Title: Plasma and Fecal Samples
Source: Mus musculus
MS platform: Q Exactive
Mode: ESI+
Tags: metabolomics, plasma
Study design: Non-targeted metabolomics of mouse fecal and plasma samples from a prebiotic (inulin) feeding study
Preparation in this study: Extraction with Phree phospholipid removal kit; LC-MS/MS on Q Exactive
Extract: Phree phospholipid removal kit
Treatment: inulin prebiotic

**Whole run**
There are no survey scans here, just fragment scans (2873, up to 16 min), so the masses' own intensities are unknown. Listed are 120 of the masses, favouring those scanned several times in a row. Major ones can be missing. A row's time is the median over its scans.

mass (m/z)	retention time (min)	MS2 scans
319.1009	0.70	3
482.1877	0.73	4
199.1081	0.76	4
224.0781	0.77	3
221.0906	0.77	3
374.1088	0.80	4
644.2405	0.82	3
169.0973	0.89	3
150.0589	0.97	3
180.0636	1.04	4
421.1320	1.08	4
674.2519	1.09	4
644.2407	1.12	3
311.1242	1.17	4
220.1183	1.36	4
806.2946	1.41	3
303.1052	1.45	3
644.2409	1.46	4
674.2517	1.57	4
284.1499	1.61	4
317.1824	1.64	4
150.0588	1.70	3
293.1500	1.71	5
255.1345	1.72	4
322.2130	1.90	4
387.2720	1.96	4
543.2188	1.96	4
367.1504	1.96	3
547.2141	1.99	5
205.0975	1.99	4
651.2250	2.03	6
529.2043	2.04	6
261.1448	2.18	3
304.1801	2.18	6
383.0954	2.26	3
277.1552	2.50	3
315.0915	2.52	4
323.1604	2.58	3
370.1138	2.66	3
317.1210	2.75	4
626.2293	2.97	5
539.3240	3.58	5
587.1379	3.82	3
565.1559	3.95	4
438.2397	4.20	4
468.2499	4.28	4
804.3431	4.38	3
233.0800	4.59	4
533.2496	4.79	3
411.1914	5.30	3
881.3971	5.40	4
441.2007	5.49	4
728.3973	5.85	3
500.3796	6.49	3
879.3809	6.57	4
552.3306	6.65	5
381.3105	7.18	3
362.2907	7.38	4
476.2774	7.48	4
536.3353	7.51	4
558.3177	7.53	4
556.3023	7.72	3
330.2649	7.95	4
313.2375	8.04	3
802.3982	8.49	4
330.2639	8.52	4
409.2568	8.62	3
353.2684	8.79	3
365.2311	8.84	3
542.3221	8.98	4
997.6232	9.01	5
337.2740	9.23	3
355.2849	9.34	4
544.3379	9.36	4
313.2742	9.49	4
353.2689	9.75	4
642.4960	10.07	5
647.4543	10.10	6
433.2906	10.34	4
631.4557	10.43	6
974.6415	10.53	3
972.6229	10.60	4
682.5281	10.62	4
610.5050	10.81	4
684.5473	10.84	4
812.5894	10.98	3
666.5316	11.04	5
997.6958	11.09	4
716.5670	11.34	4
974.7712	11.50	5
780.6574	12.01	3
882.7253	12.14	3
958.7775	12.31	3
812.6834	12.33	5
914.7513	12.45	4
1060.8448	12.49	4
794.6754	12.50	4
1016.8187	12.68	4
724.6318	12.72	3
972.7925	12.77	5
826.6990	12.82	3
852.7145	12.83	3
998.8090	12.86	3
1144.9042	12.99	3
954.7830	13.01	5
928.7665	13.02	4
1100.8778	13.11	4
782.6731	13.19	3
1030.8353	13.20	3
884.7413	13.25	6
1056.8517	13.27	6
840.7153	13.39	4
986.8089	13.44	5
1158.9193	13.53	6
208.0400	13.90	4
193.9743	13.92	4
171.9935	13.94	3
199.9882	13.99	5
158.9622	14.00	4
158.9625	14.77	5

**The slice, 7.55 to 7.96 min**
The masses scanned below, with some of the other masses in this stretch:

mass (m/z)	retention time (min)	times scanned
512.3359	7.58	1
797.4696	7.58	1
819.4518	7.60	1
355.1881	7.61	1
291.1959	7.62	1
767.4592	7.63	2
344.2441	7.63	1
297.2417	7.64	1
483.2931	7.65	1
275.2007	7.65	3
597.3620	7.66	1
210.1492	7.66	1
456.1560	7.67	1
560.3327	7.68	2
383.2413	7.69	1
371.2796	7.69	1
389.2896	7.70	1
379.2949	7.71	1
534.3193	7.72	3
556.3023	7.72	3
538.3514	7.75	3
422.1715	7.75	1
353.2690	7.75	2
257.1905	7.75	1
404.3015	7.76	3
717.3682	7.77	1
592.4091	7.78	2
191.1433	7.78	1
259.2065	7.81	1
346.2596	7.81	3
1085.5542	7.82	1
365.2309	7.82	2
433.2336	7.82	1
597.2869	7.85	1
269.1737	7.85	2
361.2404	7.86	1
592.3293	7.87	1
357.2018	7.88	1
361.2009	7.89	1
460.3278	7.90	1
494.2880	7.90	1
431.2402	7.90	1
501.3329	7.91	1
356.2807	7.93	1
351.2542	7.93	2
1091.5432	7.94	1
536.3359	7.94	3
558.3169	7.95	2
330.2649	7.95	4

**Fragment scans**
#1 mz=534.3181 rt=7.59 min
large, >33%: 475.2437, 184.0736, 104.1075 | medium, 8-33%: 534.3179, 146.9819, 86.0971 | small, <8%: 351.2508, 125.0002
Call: A weak lead: LPC 16:0;O, C24H50NO8P, [M+Na]+.
Peaks: 86.0971: C5H12N+ | 104.1075: C5H14NO+ | 146.9819: C2H5NaO4P+ | 351.2508: C19H36NaO4+ | 475.2437: C21H41NaO8P+ loss of C3H9N | 534.3179: C24H50NNaO8P+ (precursor)

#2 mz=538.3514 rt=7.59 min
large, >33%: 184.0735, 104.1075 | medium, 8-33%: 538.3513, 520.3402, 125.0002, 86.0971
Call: Lipid LPC 18:1;O (C26H52NO8P, [M+H]+); chains and positions are not fixed.
Peaks: 86.0971: C5H12N+ | 104.1075: C5H14NO+ | 125.0002: C2H6O4P+ | 184.0735: C5H15NO4P+ | 520.3402: C26H51NO7P+ loss of H2O | 538.3513: C26H53NO8P+ (precursor)

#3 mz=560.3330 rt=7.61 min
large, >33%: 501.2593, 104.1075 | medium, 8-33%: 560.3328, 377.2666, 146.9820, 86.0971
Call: Elutes with scan 2, and the two masses fit one molecule, C26H52NO8P, as [M+H]+ there and [M+Na]+ here. Probably LPC 18:1;O, C26H52NO8P, as [M+Na]+.
Peaks: 86.0971: C5H12N+ | 104.1075: C5H14NO+ | 146.9820: C2H5NaO4P+ | 377.2666: C21H38NaO4+ | 501.2593: C23H43NaO8P+ loss of C3H9N | 560.3328: C26H52NNaO8P+ (precursor)

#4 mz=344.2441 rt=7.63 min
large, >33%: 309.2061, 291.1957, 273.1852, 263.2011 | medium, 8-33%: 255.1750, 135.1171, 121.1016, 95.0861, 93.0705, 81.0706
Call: Likely formula C18H30O5 ([M+NH4]+, ion C18H34NO5+).
Peaks: 81.0706: C6H9+ | 93.0705: C7H9+ | 95.0861: C7H11+ | 121.1016: C9H13+ | 135.1171: C10H15+ | 255.1750: C18H23O+ | 263.2011: C17H27O2+ | 273.1852: C18H25O2+ | 291.1957: C18H27O3+ loss of 2 H2O + NH3 | 309.2061: C18H29O4+ loss of H2O + NH3

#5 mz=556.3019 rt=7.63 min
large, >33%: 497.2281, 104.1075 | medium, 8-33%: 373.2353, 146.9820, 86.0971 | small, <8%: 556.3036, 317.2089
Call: Elutes with scan 1, and the two masses fit one molecule, C24H50NO8P, as [M+Na]+ there and [M+2Na-H]+ here. Going by this scan only: Likely formula C26H48NO8P ([M+Na]+, ion C26H48NNaO8P+). Likely class: Glycerophospholipids.
Chance of each structure for C26H48NO8P [M+Na]+: 0.12 CCCCCc1oc(CCCCCCC(=O)OCC(O)COP(=O)([O-])OCC[N+](C)(C)C)c(C)c1C (in silico) | 0.05 CCCCCc1oc(CCCCCCC(=O)OC(CO)COP(=O)([O-])OCC[N+](C)(C)C)c(C)c1C (in silico) | 0.83 something else
Peaks: 86.0971: C5H12N+ | 104.1075: C5H14NO+ | 146.9820: C2H5NaO4P+ | 497.2281: C23H39NaO8P+ loss of C3H9N | 556.3036: C26H48NNaO8P+ (precursor)

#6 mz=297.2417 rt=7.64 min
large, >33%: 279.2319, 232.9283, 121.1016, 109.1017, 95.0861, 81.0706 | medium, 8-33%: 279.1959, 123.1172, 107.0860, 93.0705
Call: The ion is C18H33O3+.
Peaks: 81.0706: C6H9+ | 93.0705: C7H9+ | 95.0861: C7H11+ | 107.0860: C8H11+ | 109.1017: C8H13+ | 121.1016: C9H13+ | 123.1172: C9H15+ | 279.2319: C18H31O2+ loss of H2O

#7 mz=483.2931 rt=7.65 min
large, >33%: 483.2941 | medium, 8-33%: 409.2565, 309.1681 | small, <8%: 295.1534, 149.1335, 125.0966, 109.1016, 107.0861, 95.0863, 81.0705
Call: Best ion formula, uncertain: C24H44NaO8+. Another ion of the same compound would help confirm this.
Peaks: 81.0705: C6H9+ | 95.0863: C7H11+ | 107.0861: C8H11+ | 109.1016: C8H13+ | 125.0966: C8H13O+ | 149.1335: C11H17+ | 295.1534: C14H24NaO5+ | 309.1681: C15H26NaO5+ | 409.2565: C21H38NaO6+ loss of C3H6O2 | 483.2941: C24H44NaO8+ (precursor)

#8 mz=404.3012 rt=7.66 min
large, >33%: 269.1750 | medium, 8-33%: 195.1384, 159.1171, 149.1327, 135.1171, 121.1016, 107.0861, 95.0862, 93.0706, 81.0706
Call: Likely formula C21H38O6 ([M+NH4]+, ion C21H42NO6+).
Peaks: 81.0706: C6H9+ | 93.0706: C7H9+ | 95.0862: C7H11+ | 107.0861: C8H11+ | 121.1016: C9H13+ | 135.1171: C10H15+ | 149.1327: C11H17+ | 159.1171: C12H15+ | 195.1384: C12H19O2+

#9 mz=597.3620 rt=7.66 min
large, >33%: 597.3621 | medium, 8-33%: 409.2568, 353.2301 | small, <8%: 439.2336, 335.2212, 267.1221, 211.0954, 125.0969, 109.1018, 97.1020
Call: Likely formula C30H54O10 ([M+Na]+, ion C30H54NaO10+).
Peaks: 97.1020: C7H13+ | 109.1018: C8H13+ | 125.0969: C8H13O+ | 211.0954: C9H16NaO4+ | 353.2301: C18H34NaO5+ | 409.2568: C21H38NaO6+ | 439.2336: C21H36NaO8+ | 597.3621: C30H54NaO10+ (precursor)

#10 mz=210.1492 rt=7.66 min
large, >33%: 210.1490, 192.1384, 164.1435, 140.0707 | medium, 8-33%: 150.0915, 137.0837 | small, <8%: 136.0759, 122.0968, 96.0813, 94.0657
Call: Likely formula C12H19NO2 ([M+H]+, ion C12H20NO2+).
Peaks: 94.0657: C6H8N+ | 96.0813: C6H10N+ | 122.0968: C8H12N+ loss of C4H8O2 | 136.0759: C8H10NO+ loss of C4H10O | 137.0837: C8H11NO+• | 140.0707: C7H10NO2+ loss of C5H10 | 150.0915: C9H12NO+ loss of C3H8O | 164.1435: C11H18N+ loss of CH2O2 | 192.1384: C12H18NO+ loss of H2O | 210.1490: C12H20NO2+ (precursor)

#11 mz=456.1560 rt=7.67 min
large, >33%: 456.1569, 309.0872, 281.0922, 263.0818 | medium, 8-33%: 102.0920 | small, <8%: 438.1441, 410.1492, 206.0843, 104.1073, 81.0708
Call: Likely formula C26H21N3O5 ([M+H]+, ion C26H22N3O5+).
Chance of each structure for C26H21N3O5 [M+H]+: 0.21 O=C(NC(Cc1ccccc1)C(=O)O)c1cc2c([nH]c3ccccc32)c(-c2ccc(CO)o2)n1 (in silico) | 0.79 something else
Peaks: 263.0818: C16H11N2O2+ | 281.0922: C16H13N2O3+ | 309.0872: C17H13N2O4+ | 410.1492: C25H20N3O3+ loss of CH2O2 | 456.1569: C26H22N3O5+ (precursor)

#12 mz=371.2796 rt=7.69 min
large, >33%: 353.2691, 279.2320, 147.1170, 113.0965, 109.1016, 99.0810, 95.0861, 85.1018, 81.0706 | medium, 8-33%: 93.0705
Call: The ion is C21H39O5+.
Peaks: 81.0706: C6H9+ | 85.1018: C6H13+ | 93.0705: C7H9+ | 95.0861: C7H11+ | 99.0810: C6H11O+ | 109.1016: C8H13+ | 113.0965: C7H13O+ | 147.1170: C11H15+ | 279.2320: C18H31O2+ loss of C3H8O3 | 353.2691: C21H37O4+ loss of H2O

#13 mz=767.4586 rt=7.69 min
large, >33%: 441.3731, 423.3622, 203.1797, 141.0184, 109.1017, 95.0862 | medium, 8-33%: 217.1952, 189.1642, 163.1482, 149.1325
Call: Likely Soyasaponin IV, CC1(C)CC(O)C2(C)CCC3(C)C(=CCC4C5(C)CCC(OC6OC(C(=O)O)C(O)C(O)C6OC6OCC(O)C(O)C6O)C(C)(CO)C5CCC43C)C2C1 or a close isomer (C41H66O13, [M+H]+).
Chance of each structure for C41H66O13 [M+H]+: 0.18 Soyasaponin IV, CC1(C)CC(O)C2(C)CCC3(C)C(=CCC4C5(C)CCC(OC6OC(C(=O)O)C(O)C(O)C6OC6OCC(O)C(O)C6O)C(C)(CO)C5CCC43C)C2C1 | 0.82 something else
Peaks: 95.0862: C7H11+ | 109.1017: C8H13+ | 141.0184: C6H5O4+ | 149.1325: C11H17+ | 163.1482: C12H19+ | 189.1642: C14H21+ | 203.1797: C15H23+ | 217.1952: C16H25+ | 423.3622: C30H47O+ | 441.3731: C30H49O2+

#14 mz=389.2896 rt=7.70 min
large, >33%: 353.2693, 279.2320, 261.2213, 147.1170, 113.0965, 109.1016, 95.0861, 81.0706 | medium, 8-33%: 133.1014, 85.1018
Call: Likely formula C21H40O6 ([M+H]+, ion C21H41O6+). Likely class: Fatty Acyls.
Peaks: 81.0706: C6H9+ | 85.1018: C6H13+ | 95.0861: C7H11+ | 109.1016: C8H13+ | 113.0965: C7H13O+ | 133.1014: C10H13+ | 147.1170: C11H15+ | 261.2213: C18H29O+ | 279.2320: C18H31O2+ | 353.2693: C21H37O4+ loss of 2 H2O

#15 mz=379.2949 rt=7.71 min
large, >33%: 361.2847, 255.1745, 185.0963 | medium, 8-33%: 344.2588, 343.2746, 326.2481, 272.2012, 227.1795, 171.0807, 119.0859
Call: Likely formula C22H38N2O3 ([M+H]+, ion C22H39N2O3+).
Peaks: 119.0859: C9H11+ | 171.0807: C12H11O+ | 185.0963: C13H13O+ | 326.2481: C22H32NO+ loss of 2 H2O + NH3 | 343.2746: C22H35N2O+ loss of 2 H2O | 344.2588: C22H34NO2+ loss of H2O + NH3 | 361.2847: C22H37N2O2+ loss of H2O

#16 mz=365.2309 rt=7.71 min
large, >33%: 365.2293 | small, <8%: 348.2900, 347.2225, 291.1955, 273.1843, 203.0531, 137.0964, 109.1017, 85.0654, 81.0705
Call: The ion is C19H34NaO5+. Another ion of the same compound would help confirm this.
Peaks: 81.0705: C6H9+ | 85.0654: C5H9O+ | 109.1017: C8H13+ | 137.0964: C9H13O+ | 291.1955: C18H27O3+ | 365.2293: C19H34NaO5+ (precursor)

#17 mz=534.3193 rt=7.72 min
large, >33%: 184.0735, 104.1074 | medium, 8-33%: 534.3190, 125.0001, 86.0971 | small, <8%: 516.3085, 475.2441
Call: Probably PC 18:2, C26H48NO8P, as [M+H]+.
Peaks: 86.0971: C5H12N+ | 104.1074: C5H14NO+ | 125.0001: C2H6O4P+ | 184.0735: C5H15NO4P+ | 516.3085: C26H47NO7P+ loss of H2O | 534.3190: C26H49NO8P+ (precursor)

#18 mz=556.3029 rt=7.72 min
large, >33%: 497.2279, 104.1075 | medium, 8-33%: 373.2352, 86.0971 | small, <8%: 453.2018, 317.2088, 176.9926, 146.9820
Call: Elutes with scan 17, and together they fit one molecule, C26H48NO8P, as [M+H]+ there and [M+Na]+ here. The ion is then C26H48NNaO8P+.
Chance of each structure for C26H48NO8P [M+Na]+: 0.12 CCCCCc1oc(CCCCCCC(=O)OCC(O)COP(=O)([O-])OCC[N+](C)(C)C)c(C)c1C (in silico) | 0.05 CCCCCc1oc(CCCCCCC(=O)OC(CO)COP(=O)([O-])OCC[N+](C)(C)C)c(C)c1C (in silico) | 0.83 something else
Peaks: 86.0971: C5H12N+ | 104.1075: C5H14NO+ | 146.9820: C2H5NaO4P+ | 317.2088: C18H30NaO3+ | 497.2279: C23H39NaO8P+ loss of C3H9N

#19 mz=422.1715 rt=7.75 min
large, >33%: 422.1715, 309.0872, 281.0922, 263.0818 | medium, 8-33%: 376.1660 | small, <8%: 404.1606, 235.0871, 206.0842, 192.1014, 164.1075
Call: Likely formula C23H23N3O5 ([M+H]+, ion C23H24N3O5+).
Chance of each structure for C23H23N3O5 [M+H]+: 0.11 CC(C)CC(NC(=O)c1cc2c([nH]c3ccccc32)c(-c2ccc(CO)o2)n1)C(=O)O (in silico) | 0.08 CCC(C)C(NC(=O)c1cc2c([nH]c3ccccc32)c(-c2ccc(CO)o2)n1)C(=O)O (in silico) | 0.81 something else
Peaks: 263.0818: C16H11N2O2+ | 281.0922: C16H13N2O3+ | 309.0872: C17H13N2O4+ | 376.1660: C22H22N3O3+ loss of CH2O2 | 422.1715: C23H24N3O5+ (precursor)

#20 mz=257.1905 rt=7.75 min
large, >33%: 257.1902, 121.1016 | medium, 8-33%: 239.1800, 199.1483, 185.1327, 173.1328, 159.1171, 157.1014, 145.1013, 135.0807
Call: The ion is C18H25O+. Likely class: Prenol lipids.
Peaks: 121.1016: C9H13+ | 135.0807: C9H11O+ | 145.1013: C11H13+ | 157.1014: C12H13+ | 159.1171: C12H15+ loss of C6H10O | 173.1328: C13H17+ loss of C5H8O | 185.1327: C14H17+ loss of C4H8O | 199.1483: C15H19+ loss of C3H6O | 239.1800: C18H23+ loss of H2O | 257.1902: C18H25O+ (precursor)

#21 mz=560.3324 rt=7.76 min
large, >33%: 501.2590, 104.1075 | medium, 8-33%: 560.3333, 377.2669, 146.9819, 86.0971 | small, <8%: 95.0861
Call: Elutes with scan 2, and together they fit one molecule, C26H52NO8P, as [M+H]+ there and [M+Na]+ here. Probably LPC 18:1;O, C26H52NO8P, as [M+Na]+.
Peaks: 86.0971: C5H12N+ | 104.1075: C5H14NO+ | 146.9819: C2H5NaO4P+ | 377.2669: C21H38NaO4+ | 501.2590: C23H43NaO8P+ loss of C3H9N | 560.3333: C26H52NNaO8P+ (precursor)

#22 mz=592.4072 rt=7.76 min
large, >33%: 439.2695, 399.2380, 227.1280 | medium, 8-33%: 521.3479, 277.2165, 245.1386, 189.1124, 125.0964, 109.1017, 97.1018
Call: Fragments with one fitting formula: 125.0964 C8H13O+, 109.1017 C8H13+, 97.1018 C7H13+.

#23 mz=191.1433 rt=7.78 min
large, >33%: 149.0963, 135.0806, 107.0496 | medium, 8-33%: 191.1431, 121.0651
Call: The ion is C13H19O+.
Peaks: 107.0496: C7H7O+ loss of C6H12 | 121.0651: C8H9O+ loss of C5H10 | 135.0806: C9H11O+ loss of C4H8 | 149.0963: C10H13O+ loss of C3H6 | 191.1431: C13H19O+ (precursor)

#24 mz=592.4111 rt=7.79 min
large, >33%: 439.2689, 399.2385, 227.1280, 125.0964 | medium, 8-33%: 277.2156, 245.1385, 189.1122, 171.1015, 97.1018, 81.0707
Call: Fragments with one fitting formula: 125.0964 C8H13O+, 97.1018 C7H13+, 81.0707 C6H9+.

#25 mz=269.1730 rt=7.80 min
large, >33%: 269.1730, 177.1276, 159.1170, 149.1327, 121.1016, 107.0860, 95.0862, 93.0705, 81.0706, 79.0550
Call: Candidate ion formulas, none certain: C13H26NaO4+ 0.08.

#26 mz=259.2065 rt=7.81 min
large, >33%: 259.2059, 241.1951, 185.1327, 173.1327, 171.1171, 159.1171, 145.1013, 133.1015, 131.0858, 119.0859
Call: The ion is C18H27O+.
Peaks: 119.0859: C9H11+ | 131.0858: C10H11+ | 133.1015: C10H13+ | 145.1013: C11H13+ | 159.1171: C12H15+ | 171.1171: C13H15+ loss of C5H12O | 173.1327: C13H17+ loss of C5H10O | 185.1327: C14H17+ loss of C4H10O | 241.1951: C18H25+ loss of H2O | 259.2059: C18H27O+ (precursor)

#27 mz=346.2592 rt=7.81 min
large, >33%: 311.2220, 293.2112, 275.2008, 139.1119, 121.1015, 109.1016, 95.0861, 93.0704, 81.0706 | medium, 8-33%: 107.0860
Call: Likely formula C18H32O5 ([M+NH4]+, ion C18H36NO5+).
Peaks: 81.0706: C6H9+ | 93.0704: C7H9+ | 95.0861: C7H11+ | 107.0860: C8H11+ | 109.1016: C8H13+ | 121.1015: C9H13+ | 139.1119: C9H15O+ | 275.2008: C18H27O2+ | 293.2112: C18H29O3+ loss of 2 H2O + NH3 | 311.2220: C18H31O4+ loss of H2O + NH3

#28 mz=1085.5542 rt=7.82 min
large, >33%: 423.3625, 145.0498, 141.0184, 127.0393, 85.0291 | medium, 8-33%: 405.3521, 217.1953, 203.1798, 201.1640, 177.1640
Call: Likely formula C54H84O22 ([M+H]+, ion C54H85O22+).
Chance of each structure for C54H84O22 [M+H]+: 0.23 CC1=C(O)C(=O)CC(OC2CC(C)(C)CC3C4=CCC5C6(C)CCC(OC7OC(C(=O)O)C(O)C(O)C7OC7OC(CO)C(O)C(O)C7OC7OC(CO)C(O)C(O)C7O)C(C)(CO)C6CCC5(C)C4(C)CCC23C)O1 | 0.03 CC1=C(O)C(=O)CC(OC23CCC(C)(C)CC2C2=CCC4C5(C)CCC(OC6OC(C(=O)O)C(O)C(O)C6OC6OC(CO)C(O)C(O)C6OC6OC(CO)C(O)C(O)C6O)C(C)(CO)C5CCC4(C)C2(C)CC3C)O1 | 0.74 something else
Peaks: 85.0291: C4H5O2+ | 127.0393: C6H7O3+ | 141.0184: C6H5O4+ | 145.0498: C6H9O4+ | 177.1640: C13H21+ | 201.1640: C15H21+ | 203.1798: C15H23+ | 217.1953: C16H25+ | 405.3521: C30H45+ | 423.3625: C30H47O+

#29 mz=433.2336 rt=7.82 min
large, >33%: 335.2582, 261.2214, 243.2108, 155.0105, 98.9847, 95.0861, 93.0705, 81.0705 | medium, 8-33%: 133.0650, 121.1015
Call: Likely formula C21H37O7P ([M+H]+, ion C21H38O7P+). Likely class: Glycerophospholipids.
Peaks: 81.0705: C6H9+ | 93.0705: C7H9+ | 95.0861: C7H11+ | 98.9847: H4O4P+ | 121.1015: C9H13+ | 133.0650: C9H9O+ | 155.0105: C3H8O5P+ | 243.2108: C18H27+ | 261.2214: C18H29O+ | 335.2582: C21H35O3+ loss of H3PO4

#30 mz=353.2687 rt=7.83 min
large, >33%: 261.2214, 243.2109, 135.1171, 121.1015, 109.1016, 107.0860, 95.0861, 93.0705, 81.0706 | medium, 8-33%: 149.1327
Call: Elutes with scan 14, and together they fit one molecule, C21H40O6, as [M+H]+ there and [M+H-2H2O]+ here. From this scan alone: A weak lead: MG 18:3, C21H36O4, [M+H]+.
Peaks: 81.0706: C6H9+ | 93.0705: C7H9+ | 95.0861: C7H11+ | 107.0860: C8H11+ | 109.1016: C8H13+ | 121.1015: C9H13+ | 135.1171: C10H15+ | 149.1327: C11H17+ | 243.2109: C18H27+ | 261.2214: C18H29O+ loss of C3H8O3

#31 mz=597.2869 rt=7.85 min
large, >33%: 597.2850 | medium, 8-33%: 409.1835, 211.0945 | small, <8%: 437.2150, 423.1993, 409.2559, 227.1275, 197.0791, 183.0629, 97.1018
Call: Fragments with one fitting formula: 97.1018 C7H13+.

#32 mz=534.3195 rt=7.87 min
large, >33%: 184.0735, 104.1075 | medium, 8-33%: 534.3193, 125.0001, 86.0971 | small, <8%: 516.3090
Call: Probably PC 18:2, C26H48NO8P, as [M+H]+.
Peaks: 86.0971: C5H12N+ | 104.1075: C5H14NO+ | 125.0001: C2H6O4P+ | 184.0735: C5H15NO4P+ | 516.3090: C26H47NO7P+ loss of H2O | 534.3193: C26H49NO8P+ (precursor)

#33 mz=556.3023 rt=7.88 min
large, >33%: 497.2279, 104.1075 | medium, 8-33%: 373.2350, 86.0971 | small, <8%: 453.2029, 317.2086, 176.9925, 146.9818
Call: Comes out with scan 17, and the two masses fit one molecule, C26H48NO8P, as [M+H]+ there and [M+Na]+ here. So this ion is probably C26H48NNaO8P+.
Chance of each structure for C26H48NO8P [M+Na]+: 0.12 CCCCCc1oc(CCCCCCC(=O)OCC(O)COP(=O)([O-])OCC[N+](C)(C)C)c(C)c1C (in silico) | 0.05 CCCCCc1oc(CCCCCCC(=O)OC(CO)COP(=O)([O-])OCC[N+](C)(C)C)c(C)c1C (in silico) | 0.83 something else
Peaks: 86.0971: C5H12N+ | 104.1075: C5H14NO+ | 146.9818: C2H5NaO4P+ | 497.2279: C23H39NaO8P+ loss of C3H9N

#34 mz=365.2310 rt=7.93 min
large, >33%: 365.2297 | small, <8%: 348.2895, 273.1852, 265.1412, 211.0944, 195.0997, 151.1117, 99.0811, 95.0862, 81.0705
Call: Candidate ion formulas, none certain: C19H34NaO5+ 0.14. Fragments with one fitting formula: 99.0811 C6H11O+, 95.0862 C7H11+, 81.0705 C6H9+.

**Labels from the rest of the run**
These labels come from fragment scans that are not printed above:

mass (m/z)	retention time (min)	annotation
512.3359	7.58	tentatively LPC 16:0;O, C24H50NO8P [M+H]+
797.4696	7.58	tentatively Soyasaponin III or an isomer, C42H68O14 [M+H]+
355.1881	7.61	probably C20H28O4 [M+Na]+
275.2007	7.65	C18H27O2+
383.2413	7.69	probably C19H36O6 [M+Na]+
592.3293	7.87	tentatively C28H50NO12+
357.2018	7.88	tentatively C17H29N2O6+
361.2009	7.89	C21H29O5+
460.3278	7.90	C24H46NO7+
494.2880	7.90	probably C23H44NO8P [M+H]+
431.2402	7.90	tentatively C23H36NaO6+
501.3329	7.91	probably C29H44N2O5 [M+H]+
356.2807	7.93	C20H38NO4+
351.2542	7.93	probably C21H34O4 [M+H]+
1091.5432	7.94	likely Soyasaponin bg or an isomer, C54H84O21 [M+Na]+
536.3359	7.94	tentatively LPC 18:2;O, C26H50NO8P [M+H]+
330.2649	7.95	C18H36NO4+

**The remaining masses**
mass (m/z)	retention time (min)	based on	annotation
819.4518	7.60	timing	probably [M+Na]+ of the molecule that gives 797.4696 (tentatively Soyasaponin III or an isomer)
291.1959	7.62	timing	probably [M+H-2H2O]+ of the molecule that gives 344.2441 (C18H30O5)
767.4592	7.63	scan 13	likely Soyasaponin IV or an isomer, C41H66O13 [M+H]+
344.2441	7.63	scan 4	probably C18H30O5 [M+NH4]+
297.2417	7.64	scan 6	C18H33O3+
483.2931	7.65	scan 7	tentatively C24H44NaO8+
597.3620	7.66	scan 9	probably C30H54O10 [M+Na]+
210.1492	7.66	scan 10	probably C12H19NO2 [M+H]+
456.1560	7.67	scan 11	probably C26H21N3O5 [M+H]+
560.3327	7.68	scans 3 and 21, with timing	probably [M+Na]+ of the molecule that gives 538.3514 (LPC 18:1;O)
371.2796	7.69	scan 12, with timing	probably [M+H-H2O]+ of the molecule that gives 389.2896 (C21H40O6)
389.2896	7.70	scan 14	probably C21H40O6 [M+H]+
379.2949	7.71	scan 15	probably C22H38N2O3 [M+H]+
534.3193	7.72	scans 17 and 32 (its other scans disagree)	likely PC 18:2, C26H48NO8P [M+H]+
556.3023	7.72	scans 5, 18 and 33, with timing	probably [M+Na]+ of the molecule that gives 534.3193 (likely PC 18:2)
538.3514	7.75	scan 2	LPC 18:1;O, C26H52NO8P [M+H]+
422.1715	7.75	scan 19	probably C23H23N3O5 [M+H]+
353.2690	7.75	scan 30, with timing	tentatively MG 18:3, C21H36O4 [M+H]+, though it may just be [M+H-2H2O]+ of the molecule that gives 389.2896 (C21H40O6)
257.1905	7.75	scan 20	C18H25O+
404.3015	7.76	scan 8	probably C21H38O6 [M+NH4]+
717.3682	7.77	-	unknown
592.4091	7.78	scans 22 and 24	unknown
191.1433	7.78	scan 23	C13H19O+
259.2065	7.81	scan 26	C18H27O+
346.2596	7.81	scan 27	probably C18H32O5 [M+NH4]+
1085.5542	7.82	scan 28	probably C54H84O22 [M+H]+
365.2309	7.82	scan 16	probably C19H34NaO5+
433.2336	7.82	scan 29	probably C21H37O7P [M+H]+
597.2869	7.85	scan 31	unknown
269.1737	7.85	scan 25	unknown
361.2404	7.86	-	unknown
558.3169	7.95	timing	probably [M+Na]+ of the molecule that gives 536.3359 (tentatively LPC 18:2;O)

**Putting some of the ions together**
- At 7.58 min, 2 masses probably come from one molecule, tentatively Soyasaponin III or an isomer (C42H68O14): 797.4696 [M+H]+ and 819.4518 [M+Na]+.
- At 7.63 min, 2 masses probably come from one molecule, C18H30O5: 344.2441 [M+NH4]+ and 291.1959 [M+H-2H2O]+.
- At 7.70 min, 2 masses probably come from one molecule, C21H40O6: 389.2896 [M+H]+ and 371.2796 [M+H-H2O]+.
- At 7.72 min, 2 masses probably come from one molecule, likely PC 18:2 (C26H48NO8P): 534.3193 [M+H]+ and 556.3023 [M+Na]+.
- At 7.75 min, 2 masses probably come from one molecule, LPC 18:1;O (C26H52NO8P): 538.3514 [M+H]+ and 560.3327 [M+Na]+.
- At 7.94 min, 2 masses probably come from one molecule, tentatively LPC 18:2;O (C26H50NO8P): 536.3359 [M+H]+ and 558.3169 [M+Na]+.